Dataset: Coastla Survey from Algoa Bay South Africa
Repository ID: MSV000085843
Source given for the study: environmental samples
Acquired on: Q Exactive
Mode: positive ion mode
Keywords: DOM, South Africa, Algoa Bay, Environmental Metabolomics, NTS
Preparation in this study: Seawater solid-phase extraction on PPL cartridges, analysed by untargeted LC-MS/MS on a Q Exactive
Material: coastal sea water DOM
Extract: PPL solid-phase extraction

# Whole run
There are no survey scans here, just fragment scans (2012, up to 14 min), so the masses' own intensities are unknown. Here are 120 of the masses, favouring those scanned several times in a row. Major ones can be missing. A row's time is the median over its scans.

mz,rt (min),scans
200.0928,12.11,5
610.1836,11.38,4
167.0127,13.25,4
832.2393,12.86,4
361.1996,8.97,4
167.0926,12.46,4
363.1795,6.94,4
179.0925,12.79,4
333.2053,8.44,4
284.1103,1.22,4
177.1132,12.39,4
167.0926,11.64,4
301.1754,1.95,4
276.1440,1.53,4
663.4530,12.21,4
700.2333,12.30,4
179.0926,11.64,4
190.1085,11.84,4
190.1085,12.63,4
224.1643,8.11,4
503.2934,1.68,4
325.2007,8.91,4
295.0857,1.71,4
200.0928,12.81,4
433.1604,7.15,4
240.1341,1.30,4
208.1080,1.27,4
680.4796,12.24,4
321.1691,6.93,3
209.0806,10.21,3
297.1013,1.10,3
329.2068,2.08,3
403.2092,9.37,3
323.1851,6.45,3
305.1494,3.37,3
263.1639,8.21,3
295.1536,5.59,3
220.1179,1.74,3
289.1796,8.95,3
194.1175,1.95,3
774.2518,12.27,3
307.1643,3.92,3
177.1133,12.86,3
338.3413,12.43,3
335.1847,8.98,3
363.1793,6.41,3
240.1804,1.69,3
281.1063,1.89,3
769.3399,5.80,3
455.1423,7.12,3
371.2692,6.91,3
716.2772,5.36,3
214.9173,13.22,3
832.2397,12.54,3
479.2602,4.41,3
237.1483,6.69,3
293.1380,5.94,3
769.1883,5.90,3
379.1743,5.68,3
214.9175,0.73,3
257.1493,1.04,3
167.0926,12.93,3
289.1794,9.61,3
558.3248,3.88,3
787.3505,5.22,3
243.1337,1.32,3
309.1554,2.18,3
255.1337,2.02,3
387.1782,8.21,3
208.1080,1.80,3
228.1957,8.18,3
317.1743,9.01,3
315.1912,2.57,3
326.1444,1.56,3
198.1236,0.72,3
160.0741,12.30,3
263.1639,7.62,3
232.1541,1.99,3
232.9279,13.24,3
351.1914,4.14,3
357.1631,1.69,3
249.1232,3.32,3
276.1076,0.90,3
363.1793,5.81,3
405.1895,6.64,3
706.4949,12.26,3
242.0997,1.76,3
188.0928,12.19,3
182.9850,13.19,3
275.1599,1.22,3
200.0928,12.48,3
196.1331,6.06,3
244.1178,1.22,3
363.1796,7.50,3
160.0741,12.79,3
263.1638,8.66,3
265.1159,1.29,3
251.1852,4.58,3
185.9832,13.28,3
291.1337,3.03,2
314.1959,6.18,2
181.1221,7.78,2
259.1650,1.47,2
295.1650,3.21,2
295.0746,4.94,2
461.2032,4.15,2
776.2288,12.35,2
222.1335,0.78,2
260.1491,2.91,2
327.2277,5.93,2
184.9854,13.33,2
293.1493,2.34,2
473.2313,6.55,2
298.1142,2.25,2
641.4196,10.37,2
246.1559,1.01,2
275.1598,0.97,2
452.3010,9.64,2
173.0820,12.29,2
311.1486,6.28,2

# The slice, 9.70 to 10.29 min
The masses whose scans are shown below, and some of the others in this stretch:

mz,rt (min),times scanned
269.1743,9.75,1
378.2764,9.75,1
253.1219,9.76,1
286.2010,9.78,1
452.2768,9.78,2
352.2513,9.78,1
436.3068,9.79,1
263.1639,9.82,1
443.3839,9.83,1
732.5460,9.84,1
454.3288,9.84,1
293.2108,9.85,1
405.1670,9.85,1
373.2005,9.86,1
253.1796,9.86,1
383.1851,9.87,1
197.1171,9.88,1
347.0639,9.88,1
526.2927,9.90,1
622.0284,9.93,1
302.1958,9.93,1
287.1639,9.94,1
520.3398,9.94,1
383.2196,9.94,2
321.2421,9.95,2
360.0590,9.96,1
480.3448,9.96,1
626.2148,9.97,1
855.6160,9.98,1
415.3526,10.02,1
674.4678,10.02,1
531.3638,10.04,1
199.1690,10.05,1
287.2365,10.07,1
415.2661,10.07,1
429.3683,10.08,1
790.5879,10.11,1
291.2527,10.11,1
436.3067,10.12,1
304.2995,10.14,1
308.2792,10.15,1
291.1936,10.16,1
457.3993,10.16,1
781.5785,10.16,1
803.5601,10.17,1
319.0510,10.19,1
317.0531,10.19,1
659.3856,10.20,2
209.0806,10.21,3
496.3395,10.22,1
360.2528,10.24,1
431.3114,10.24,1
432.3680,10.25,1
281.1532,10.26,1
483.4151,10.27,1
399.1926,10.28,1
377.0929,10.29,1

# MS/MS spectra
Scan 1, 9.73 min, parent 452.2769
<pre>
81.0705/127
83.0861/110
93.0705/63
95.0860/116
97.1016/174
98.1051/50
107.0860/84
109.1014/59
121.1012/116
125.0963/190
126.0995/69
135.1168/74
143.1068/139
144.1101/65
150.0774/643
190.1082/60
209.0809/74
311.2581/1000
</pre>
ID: Lipid: LPE 16:1 (C21H42NO7P, [M+H]+).
Annotated peaks:
81.0705 C6H9+
83.0861 C6H11+
93.0705 C7H9+
95.0860 C7H11+
97.1016 C7H13+
107.0860 C8H11+
109.1014 C8H13+
121.1012 C9H13+
125.0963 C8H13O+
135.1168 C10H15+
143.1068 C8H15O2+
190.1082 C8H16NO4+
209.0809 C11H13O4+
311.2581 C19H35O3+ (loss of C2H8NO4P)

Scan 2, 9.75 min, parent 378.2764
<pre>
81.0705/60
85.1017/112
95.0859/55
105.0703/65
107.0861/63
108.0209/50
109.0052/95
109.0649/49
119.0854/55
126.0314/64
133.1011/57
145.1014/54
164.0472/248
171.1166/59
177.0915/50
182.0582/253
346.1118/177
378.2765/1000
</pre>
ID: By mass alone: 171.1166 C13H15+, 145.1014 C11H13+, 133.1011 C10H13+, 119.0854 C9H11+, 109.0649 C7H9O+, 107.0861 C8H11+, 105.0703 C8H9+, 95.0859 C7H11+, 85.1017 C6H13+, 81.0705 C6H9+.

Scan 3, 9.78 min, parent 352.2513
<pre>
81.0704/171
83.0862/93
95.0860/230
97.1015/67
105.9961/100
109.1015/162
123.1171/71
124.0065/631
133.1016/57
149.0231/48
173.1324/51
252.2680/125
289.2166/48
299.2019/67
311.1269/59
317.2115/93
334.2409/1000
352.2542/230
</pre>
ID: C17H38NO4S+; most likely C17H37NO4S as [M+H]+. No structure assigned. (p = 0.95).
Annotated peaks:
81.0704 C6H9+
83.0862 C6H11+
95.0860 C7H11+
97.1015 C7H13+
105.9961 C2H4NO2S+
109.1015 C8H13+
123.1171 C9H15+
124.0065 C2H6NO3S+
133.1016 C10H13+
173.1324 C13H17+
334.2409 C17H36NO3S+ (loss of H2O)
352.2542 precursor

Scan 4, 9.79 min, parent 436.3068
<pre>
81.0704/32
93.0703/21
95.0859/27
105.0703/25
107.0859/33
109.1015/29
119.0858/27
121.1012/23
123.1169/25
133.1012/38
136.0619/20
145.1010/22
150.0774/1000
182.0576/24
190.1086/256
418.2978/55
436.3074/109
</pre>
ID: C26H38N5O+; most likely C26H38N5O as [M]+. No structure assigned. (p = 0.78).
Annotated peaks:
150.0774 C6H8N5+
190.1086 C9H12N5+
418.2978 C26H36N5+ (loss of H2O)
436.3074 precursor

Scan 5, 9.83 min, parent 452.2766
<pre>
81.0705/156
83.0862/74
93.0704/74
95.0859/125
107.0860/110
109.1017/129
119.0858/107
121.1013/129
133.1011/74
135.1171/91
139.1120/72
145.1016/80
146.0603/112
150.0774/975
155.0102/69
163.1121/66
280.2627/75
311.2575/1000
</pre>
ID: Lipid: LPE 16:1 (C21H42NO7P, [M+H]+).
Annotated peaks:
81.0705 C6H9+
83.0862 C6H11+
93.0704 C7H9+
95.0859 C7H11+
107.0860 C8H11+
109.1017 C8H13+
119.0858 C9H11+
121.1013 C9H13+
133.1011 C10H13+
135.1171 C10H15+
139.1120 C9H15O+
145.1016 C11H13+
146.0603 C9H8NO+
150.0774 C5H12NO4+
155.0102 C3H8O5P+
163.1121 C11H15O+

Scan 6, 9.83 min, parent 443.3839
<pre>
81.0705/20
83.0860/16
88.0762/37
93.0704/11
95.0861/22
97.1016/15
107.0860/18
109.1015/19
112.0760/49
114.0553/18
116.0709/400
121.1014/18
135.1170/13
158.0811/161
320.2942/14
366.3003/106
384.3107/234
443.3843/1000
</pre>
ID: Ranked ion formulas (unconfirmed): C25H51N2O4+, score 0.81. The first would be C25H50N2O4 as [M+H]+. Assuming C25H51N2O4+: fragment formulas: 384.3107 C22H42NO4+, 366.3003 C22H40NO3+, 158.0811 C7H12NO3+, 121.1014 C9H13+, 116.0709 C5H10NO2+, 114.0553 C5H8NO2+, 112.0760 C6H10NO+, 109.1015 C8H13+, 107.0860 C8H11+, 95.0861 C7H11+, 88.0762 C4H10NO+, 83.0860 C6H11+, 81.0705 C6H9+. Mass differences fit C3H9N to 384.3107.

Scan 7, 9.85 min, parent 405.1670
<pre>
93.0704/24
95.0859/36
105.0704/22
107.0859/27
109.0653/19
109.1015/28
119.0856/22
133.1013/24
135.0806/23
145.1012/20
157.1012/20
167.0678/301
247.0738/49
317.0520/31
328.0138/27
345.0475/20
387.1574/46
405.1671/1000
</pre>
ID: Ion formula probably C23H26NaO5+. This ion alone may not settle the call. (p = 0.82).
Annotated peaks:
93.0704 C7H9+
95.0859 C7H11+
105.0704 C8H9+
107.0859 C8H11+
109.0653 C7H9O+
109.1015 C8H13+
119.0856 C9H11+
133.1013 C10H13+
135.0806 C9H11O+
145.1012 C11H13+
157.1012 C12H13+
167.0678 C7H12NaO3+
247.0738 C15H12NaO2+ (loss of C8H14O3)
387.1574 C23H24NaO4+ (loss of H2O)
405.1671 precursor

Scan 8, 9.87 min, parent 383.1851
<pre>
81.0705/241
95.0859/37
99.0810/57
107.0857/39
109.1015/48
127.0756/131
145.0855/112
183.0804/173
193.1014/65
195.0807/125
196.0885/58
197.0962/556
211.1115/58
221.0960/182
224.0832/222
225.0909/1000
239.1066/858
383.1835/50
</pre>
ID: Ion formula probably C23H27O5+. (p = 0.84).
Annotated peaks:
81.0705 C6H9+
99.0810 C6H11O+
109.1015 C8H13+
127.0756 C7H11O2+
145.0855 C7H13O3+
183.0804 C13H11O+
193.1014 C15H13+ (loss of C8H14O5)
195.0807 C14H11O+ (loss of C9H16O4)
197.0962 C14H13O+ (loss of C9H14O4)
211.1115 C15H15O+ (loss of C8H12O4)
221.0960 C16H13O+ (loss of C7H14O4)
224.0832 C15H12O2+•
225.0909 C15H13O2+ (loss of C8H14O3)
239.1066 C16H15O2+ (loss of C7H12O3)
383.1835 precursor

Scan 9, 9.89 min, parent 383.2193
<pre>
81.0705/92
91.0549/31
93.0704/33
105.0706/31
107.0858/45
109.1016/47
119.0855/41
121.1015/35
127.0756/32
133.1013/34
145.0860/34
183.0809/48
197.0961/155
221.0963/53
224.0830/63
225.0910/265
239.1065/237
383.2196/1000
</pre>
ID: Ion formula probably C22H32NaO4+. (p = 0.60).
Annotated peaks:
81.0705 C6H9+
91.0549 C7H7+
93.0704 C7H9+
105.0706 C8H9+
107.0858 C8H11+
109.1016 C8H13+
119.0855 C9H11+
121.1015 C9H13+
127.0756 C7H11O2+
133.1013 C10H13+
145.0860 C7H13O3+
183.0809 C13H11O+
197.0961 C14H13O+
383.2196 precursor

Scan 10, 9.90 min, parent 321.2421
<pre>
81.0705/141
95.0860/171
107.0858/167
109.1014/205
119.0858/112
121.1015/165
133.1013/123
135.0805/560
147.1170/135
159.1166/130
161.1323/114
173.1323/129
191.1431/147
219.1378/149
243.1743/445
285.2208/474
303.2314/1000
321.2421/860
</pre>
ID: [M+H]+ of C20H32O3; a weak lead is 12,15-Epoxy-13,14-dimethyloctadeca-12,14,16-trienoic acid, CC=Cc1oc(CCCCCCCCCCC(=O)O)c(C)c1C or something close to it. (p = 0.54).
Annotated peaks:
81.0705 C6H9+
95.0860 C7H11+
107.0858 C8H11+
109.1014 C8H13+
119.0858 C9H11+
121.1015 C9H13+
133.1013 C10H13+ (loss of C10H20O3)
135.0805 C9H11O+ (loss of C11H22O2)
147.1170 C11H15+ (loss of C9H18O3)
159.1166 C12H15+ (loss of C8H18O3)
161.1323 C12H17+ (loss of C8H16O3)
173.1323 C13H17+ (loss of C7H16O3)
191.1431 C13H19O+ (loss of C7H14O2)
219.1378 C14H19O2+ (loss of C6H14O)
243.1743 C17H23O+
303.2314 C20H31O2+ (loss of H2O)
321.2421 precursor

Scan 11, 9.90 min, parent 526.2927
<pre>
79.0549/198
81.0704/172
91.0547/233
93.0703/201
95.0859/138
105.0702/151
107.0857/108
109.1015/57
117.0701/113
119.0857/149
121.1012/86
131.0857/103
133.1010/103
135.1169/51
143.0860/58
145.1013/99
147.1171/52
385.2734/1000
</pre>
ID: [M+H]+ of LPE 22:6, C27H44NO7P (rule-based lipid annotation).
Annotated peaks:
79.0549 C6H7+
81.0704 C6H9+
91.0547 C7H7+
93.0703 C7H9+
95.0859 C7H11+
105.0702 C8H9+
107.0857 C8H11+
109.1015 C8H13+
117.0701 C9H9+
119.0857 C9H11+
121.1012 C9H13+
131.0857 C10H11+
133.1010 C10H13+
135.1169 C10H15+
143.0860 C11H11+
145.1013 C11H13+
147.1171 C11H15+

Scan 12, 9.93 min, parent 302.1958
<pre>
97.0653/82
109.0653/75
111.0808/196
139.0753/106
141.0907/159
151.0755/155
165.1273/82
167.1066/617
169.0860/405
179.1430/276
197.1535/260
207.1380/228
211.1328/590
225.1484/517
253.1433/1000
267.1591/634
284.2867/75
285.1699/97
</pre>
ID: The ion is C15H28NO5+. (p = 1.00).
Annotated peaks:
97.0653 C6H9O+
109.0653 C7H9O+ (loss of C8H19NO4)
111.0808 C7H11O+ (loss of C8H17NO4)
139.0753 C8H11O2+ (loss of C7H17NO3)
141.0907 C8H13O2+ (loss of C7H15NO3)
151.0755 C9H11O2+
165.1273 C11H17O+ (loss of C4H11NO4)
167.1066 C10H15O2+ (loss of C5H13NO3)
169.0860 C9H13O3+ (loss of C6H15NO2)
179.1430 C12H19O+ (loss of C3H9NO4)
197.1535 C12H21O2+ (loss of C3H7NO3)
207.1380 C13H19O2+
211.1328 C12H19O3+ (loss of C3H9NO2)
225.1484 C13H21O3+ (loss of C2H7NO2)
253.1433 C14H21O4+
267.1591 C15H23O4+ (loss of H2O + NH3)
285.1699 C15H25O5+ (loss of NH3)

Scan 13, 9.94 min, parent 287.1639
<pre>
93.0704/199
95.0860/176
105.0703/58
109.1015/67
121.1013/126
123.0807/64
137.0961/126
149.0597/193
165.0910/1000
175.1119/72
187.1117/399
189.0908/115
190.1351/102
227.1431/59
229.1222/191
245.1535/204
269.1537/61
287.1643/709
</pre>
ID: The ion is C18H23O3+. (p = 0.99).
Annotated peaks:
93.0704 C7H9+ (loss of C11H14O3)
95.0860 C7H11+ (loss of C11H12O3)
105.0703 C8H9+ (loss of C10H14O3)
109.1015 C8H13+ (loss of C10H10O3)
121.1013 C9H13+ (loss of C9H10O3)
123.0807 C8H11O+ (loss of C10H12O2)
137.0961 C9H13O+ (loss of C9H10O2)
149.0597 C9H9O2+ (loss of C9H14O)
165.0910 C10H13O2+ (loss of C8H10O)
175.1119 C12H15O+ (loss of C6H8O2)
187.1117 C13H15O+ (loss of C5H8O2)
189.0908 C12H13O2+ (loss of C6H10O)
190.1351 C13H18O+•
227.1431 C16H19O+ (loss of C2H4O2)
229.1222 C15H17O2+ (loss of C3H6O)
245.1535 C16H21O2+ (loss of C2H2O)
269.1537 C18H21O2+ (loss of H2O)
287.1643 precursor

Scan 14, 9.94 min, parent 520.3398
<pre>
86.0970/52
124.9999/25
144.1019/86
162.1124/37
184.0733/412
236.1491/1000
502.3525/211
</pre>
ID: C26H51NO7P+; most likely C26H50NO7P as [M+H]+. No structure assigned.

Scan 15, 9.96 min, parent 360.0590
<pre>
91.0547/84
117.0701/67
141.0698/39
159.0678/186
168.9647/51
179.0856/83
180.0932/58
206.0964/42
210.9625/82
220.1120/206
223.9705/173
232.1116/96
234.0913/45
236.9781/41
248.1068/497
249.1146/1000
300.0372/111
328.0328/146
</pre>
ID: C18H19BrNO2+; most likely C18H18BrNO2 as [M+H]+. No structure assigned. (p = 0.94).
Annotated peaks:
91.0547 C7H7+
117.0701 C9H9+
159.0678 C10H9NO+•
168.9647 C7H6Br+ (loss of C11H13NO2)
179.0856 C14H11+ (loss of C4H8BrNO2)
206.0964 C15H12N+ (loss of C3H7BrO2)
220.1120 C16H14N+ (loss of C2H5BrO2)
223.9705 C9H7BrNO+ (loss of C9H12O)
232.1116 C17H14N+
234.0913 C16H12NO+
248.1068 C17H14NO+
249.1146 C17H15NO+•
328.0328 C17H15BrNO+ (loss of CH4O)

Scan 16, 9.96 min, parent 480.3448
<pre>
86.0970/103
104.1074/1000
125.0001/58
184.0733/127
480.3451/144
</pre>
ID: The ion is C24H51NO6P+. (p = 1.00).
Annotated peaks:
86.0970 C5H12N+
104.1074 C5H14NO+
125.0001 C2H6O4P+
184.0733 C5H15NO4P+
480.3451 precursor

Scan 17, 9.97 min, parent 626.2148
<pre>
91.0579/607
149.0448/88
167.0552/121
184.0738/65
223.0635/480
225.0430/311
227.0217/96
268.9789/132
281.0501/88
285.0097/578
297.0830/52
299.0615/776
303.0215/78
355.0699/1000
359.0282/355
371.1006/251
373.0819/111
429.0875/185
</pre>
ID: Reads as siloxane background ion. (p = 0.95)

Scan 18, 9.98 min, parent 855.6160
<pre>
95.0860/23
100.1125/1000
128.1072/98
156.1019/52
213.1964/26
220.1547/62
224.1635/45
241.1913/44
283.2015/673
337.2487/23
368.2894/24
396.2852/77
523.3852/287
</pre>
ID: By mass alone: 156.1019 C8H14NO2+, 128.1072 C7H14NO+, 100.1125 C6H14N+.

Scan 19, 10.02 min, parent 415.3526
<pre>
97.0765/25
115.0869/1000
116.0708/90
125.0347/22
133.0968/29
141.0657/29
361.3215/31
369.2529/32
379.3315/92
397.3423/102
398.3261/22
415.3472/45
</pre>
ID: C23H47N2O4+; most likely C23H46N2O4 as [M+H]+. No structure assigned. (p = 0.98). Likely class: Carboxylic acids and derivatives.
Structure candidates for C23H46N2O4 [M+H]+, most likely first:
3-hydroxyoctadecanoyl ornithine, CCCCCCCCCCCCCCCC(O)CC(=O)NC(CCCN)C(=O)O 0.20
none of these 0.80
Annotated peaks:
115.0869 C5H11N2O+
116.0708 C5H10NO2+
379.3315 C23H43N2O2+ (loss of 2 H2O)
397.3423 C23H45N2O3+ (loss of H2O)

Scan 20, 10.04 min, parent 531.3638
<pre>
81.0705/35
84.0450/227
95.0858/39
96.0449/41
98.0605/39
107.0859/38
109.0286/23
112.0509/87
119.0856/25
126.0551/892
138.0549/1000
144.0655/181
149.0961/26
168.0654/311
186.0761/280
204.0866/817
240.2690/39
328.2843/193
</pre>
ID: Likely Deinococcucin C, CCCCCCC=CCCCCCCCCNC(=O)C(O)COC1OC(CO)C(O)C(O)C1NC(C)=O or a close isomer (C27H50N2O8, [M+H]+). (p = 0.71). Likely class: Organooxygen compounds.
Annotated peaks:
84.0450 C4H6NO+
96.0449 C5H6NO+
126.0551 C6H8NO2+
138.0549 C7H8NO2+
144.0655 C6H10NO3+
168.0654 C8H10NO3+
186.0761 C8H12NO4+
204.0866 C8H14NO5+
328.2843 C19H38NO3+

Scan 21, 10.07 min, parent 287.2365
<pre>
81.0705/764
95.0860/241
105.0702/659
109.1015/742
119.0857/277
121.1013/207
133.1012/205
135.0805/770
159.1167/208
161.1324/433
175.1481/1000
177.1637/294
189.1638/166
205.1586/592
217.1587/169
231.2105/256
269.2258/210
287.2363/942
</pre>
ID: The ion is C20H31O+. (p = 1.00).
Annotated peaks:
81.0705 C6H9+
95.0860 C7H11+ (loss of C13H20O)
105.0702 C8H9+ (loss of C12H22O)
109.1015 C8H13+ (loss of C12H18O)
119.0857 C9H11+ (loss of C11H20O)
121.1013 C9H13+ (loss of C11H18O)
133.1012 C10H13+ (loss of C10H18O)
135.0805 C9H11O+ (loss of C11H20)
159.1167 C12H15+ (loss of C8H16O)
161.1324 C12H17+ (loss of C8H14O)
175.1481 C13H19+ (loss of C7H12O)
177.1637 C13H21+ (loss of C7H10O)
189.1638 C14H21+ (loss of C6H10O)
205.1586 C14H21O+ (loss of C6H10)
217.1587 C15H21O+ (loss of C5H10)
231.2105 C17H27+ (loss of C3H4O)
287.2363 precursor

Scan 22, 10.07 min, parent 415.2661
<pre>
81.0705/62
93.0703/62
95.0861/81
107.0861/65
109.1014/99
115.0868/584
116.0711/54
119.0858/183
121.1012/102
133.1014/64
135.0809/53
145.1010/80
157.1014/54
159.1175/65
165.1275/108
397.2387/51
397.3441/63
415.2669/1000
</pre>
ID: Ranked ion formulas (unconfirmed): C18H35N6O5+, score 0.23. By mass alone: 165.1275 C11H17O+, 159.1175 C12H15+, 157.1014 C12H13+, 145.1010 C11H13+, 135.0809 C9H11O+, 133.1014 C10H13+, 121.1012 C9H13+, 119.0858 C9H11+, 116.0711 C5H10NO2+, 115.0868 C5H11N2O+, 109.1014 C8H13+, 107.0861 C8H11+, 95.0861 C7H11+, 93.0703 C7H9+, 81.0705 C6H9+.

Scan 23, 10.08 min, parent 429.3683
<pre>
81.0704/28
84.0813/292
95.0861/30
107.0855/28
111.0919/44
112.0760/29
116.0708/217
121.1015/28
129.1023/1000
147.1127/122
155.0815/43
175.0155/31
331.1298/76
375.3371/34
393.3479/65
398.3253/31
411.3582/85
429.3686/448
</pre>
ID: C24H49N2O4+; most likely C24H48N2O4 as [M+H]+. No structure assigned. (p = 0.97).
Structure candidates for C24H48N2O4 [M+H]+, most likely first:
CCCCCCCCCCCCCCCC(O)CC(=O)NC(CCCCN)C(=O)O (in silico) 0.17
CCCCCCCCCCCCCCCCC(O)CC(=O)NC(CCCN)C(=O)O (in silico) 0.04
none of these 0.79
Annotated peaks:
84.0813 C5H10N+
111.0919 C6H11N2+
116.0708 C5H10NO2+
129.1023 C6H13N2O+
147.1127 C6H15N2O2+
155.0815 C7H11N2O2+
393.3479 C24H45N2O2+ (loss of 2 H2O)
411.3582 C24H47N2O3+ (loss of H2O)
429.3686 precursor

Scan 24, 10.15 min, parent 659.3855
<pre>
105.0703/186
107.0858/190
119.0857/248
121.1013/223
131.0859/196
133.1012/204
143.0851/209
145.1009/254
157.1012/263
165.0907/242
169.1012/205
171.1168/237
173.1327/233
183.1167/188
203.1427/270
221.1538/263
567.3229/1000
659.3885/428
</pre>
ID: By mass alone: 173.1327 C13H17+, 171.1168 C13H15+, 169.1012 C13H13+, 157.1012 C12H13+, 133.1012 C10H13+, 131.0859 C10H11+, 121.1013 C9H13+, 119.0857 C9H11+, 107.0858 C8H11+, 105.0703 C8H9+.

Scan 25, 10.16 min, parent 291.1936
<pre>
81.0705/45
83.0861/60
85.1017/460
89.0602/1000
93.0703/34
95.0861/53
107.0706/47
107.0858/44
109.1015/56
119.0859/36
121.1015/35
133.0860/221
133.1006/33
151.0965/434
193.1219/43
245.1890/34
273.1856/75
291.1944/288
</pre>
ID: By mass alone: 133.0860 C6H13O3+, 109.1015 C8H13+, 95.0861 C7H11+, 89.0602 C4H9O2+, 85.1017 C6H13+, 83.0861 C6H11+. Often a marker: 133.0860 (polyethylene glycol unit), 89.0602 (polyethylene glycol unit); isomers are possible.

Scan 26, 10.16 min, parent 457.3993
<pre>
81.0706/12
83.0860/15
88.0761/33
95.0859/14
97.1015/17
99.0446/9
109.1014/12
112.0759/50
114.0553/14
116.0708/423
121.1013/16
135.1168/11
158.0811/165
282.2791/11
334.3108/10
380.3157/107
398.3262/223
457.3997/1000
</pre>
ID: The ion is C26H53N2O4+. (p = 0.99).
Annotated peaks:
88.0761 C4H10NO+
97.1015 C7H13+
112.0759 C6H10NO+
116.0708 C5H10NO2+
158.0811 C7H12NO3+
380.3157 C23H42NO3+
398.3262 C23H44NO4+ (loss of C3H9N)
457.3997 precursor

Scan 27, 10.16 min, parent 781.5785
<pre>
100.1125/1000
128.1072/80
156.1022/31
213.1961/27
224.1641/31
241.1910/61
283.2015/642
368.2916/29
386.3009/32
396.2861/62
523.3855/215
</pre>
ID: By mass alone: 128.1072 C7H14NO+, 100.1125 C6H14N+.

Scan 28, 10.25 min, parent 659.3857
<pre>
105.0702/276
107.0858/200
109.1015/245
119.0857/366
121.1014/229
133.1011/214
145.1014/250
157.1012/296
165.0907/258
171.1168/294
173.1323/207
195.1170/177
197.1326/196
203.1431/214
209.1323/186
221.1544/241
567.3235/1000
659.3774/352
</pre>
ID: Ranked ion formulas (unconfirmed): C41H56O5P+, score 0.23; C31H55N4O11+, score 0.11. By mass alone: 173.1323 C13H17+, 171.1168 C13H15+, 157.1012 C12H13+, 145.1014 C11H13+, 133.1011 C10H13+, 121.1014 C9H13+, 119.0857 C9H11+, 109.1015 C8H13+, 107.0858 C8H11+, 105.0702 C8H9+.

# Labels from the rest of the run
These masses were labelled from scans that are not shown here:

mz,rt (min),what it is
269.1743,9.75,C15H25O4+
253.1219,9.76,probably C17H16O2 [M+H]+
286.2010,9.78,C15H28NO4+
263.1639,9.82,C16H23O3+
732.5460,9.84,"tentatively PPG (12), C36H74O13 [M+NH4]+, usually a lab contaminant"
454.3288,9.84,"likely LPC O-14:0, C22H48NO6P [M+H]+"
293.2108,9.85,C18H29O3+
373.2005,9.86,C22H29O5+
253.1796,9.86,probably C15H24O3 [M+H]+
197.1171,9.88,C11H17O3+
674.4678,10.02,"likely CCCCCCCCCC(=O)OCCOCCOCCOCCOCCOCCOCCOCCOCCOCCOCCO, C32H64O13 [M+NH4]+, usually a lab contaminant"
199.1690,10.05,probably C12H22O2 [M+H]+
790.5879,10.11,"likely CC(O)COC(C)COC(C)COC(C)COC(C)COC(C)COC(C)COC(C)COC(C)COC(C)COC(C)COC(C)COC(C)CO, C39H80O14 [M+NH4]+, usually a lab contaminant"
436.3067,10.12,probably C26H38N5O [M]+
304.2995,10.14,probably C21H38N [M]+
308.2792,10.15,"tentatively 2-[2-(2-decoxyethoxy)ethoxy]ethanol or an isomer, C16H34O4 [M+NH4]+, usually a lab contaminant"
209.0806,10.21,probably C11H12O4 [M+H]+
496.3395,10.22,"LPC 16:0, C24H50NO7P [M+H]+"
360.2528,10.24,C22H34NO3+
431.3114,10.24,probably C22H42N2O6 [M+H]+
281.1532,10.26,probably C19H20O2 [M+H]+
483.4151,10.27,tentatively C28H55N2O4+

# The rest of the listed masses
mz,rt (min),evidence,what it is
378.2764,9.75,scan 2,unknown
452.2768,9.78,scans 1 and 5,"LPE 16:1, C21H42NO7P [M+H]+"
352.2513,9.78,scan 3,probably C17H37NO4S [M+H]+
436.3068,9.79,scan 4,probably C26H38N5O [M]+
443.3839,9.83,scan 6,unknown
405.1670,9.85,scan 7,tentatively C23H26NaO5+
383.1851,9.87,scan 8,tentatively C23H27O5+
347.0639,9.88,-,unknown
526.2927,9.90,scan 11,"LPE 22:6, C27H44NO7P [M+H]+"
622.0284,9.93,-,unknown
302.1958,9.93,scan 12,C15H28NO5+
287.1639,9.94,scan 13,C18H23O3+
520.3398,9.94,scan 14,probably C26H50NO7P [M+H]+
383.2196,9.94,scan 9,tentatively C22H32NaO4+
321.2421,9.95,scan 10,"tentatively 12,15-Epoxy-13,14-dimethyloctadeca-12,14,16-trienoic acid or an isomer, C20H32O3 [M+H]+"
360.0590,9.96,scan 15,probably C18H18BrNO2 [M+H]+
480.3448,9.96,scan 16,C24H51NO6P+
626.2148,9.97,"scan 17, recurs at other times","probably a siloxane background ion (perhaps background, or a peak's tail)"
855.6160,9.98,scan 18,unknown
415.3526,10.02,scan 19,probably C23H46N2O4 [M+H]+
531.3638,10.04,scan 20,"likely Deinococcucin C or an isomer, C27H50N2O8 [M+H]+"
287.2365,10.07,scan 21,C20H31O+
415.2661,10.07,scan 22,unknown
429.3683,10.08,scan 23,probably C24H48N2O4 [M+H]+
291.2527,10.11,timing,"probably [M+H]+ of the molecule that gives 308.2792 (tentatively 2-[2-(2-decoxyethoxy)ethoxy]ethanol or an isomer), usually a lab contaminant"
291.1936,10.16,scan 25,unknown
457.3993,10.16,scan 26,C26H53N2O4+
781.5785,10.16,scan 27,unknown
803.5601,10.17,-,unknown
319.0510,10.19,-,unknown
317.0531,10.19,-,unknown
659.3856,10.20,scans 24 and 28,unknown
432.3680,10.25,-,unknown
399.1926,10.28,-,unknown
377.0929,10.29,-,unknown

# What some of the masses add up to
- At 10.15 min, 2 masses probably come from one molecule, tentatively 2-[2-(2-decoxyethoxy)ethoxy]ethanol or an isomer (C16H34O4), usually a lab contaminant: 308.2792 [M+NH4]+ and 291.2527 [M+H]+.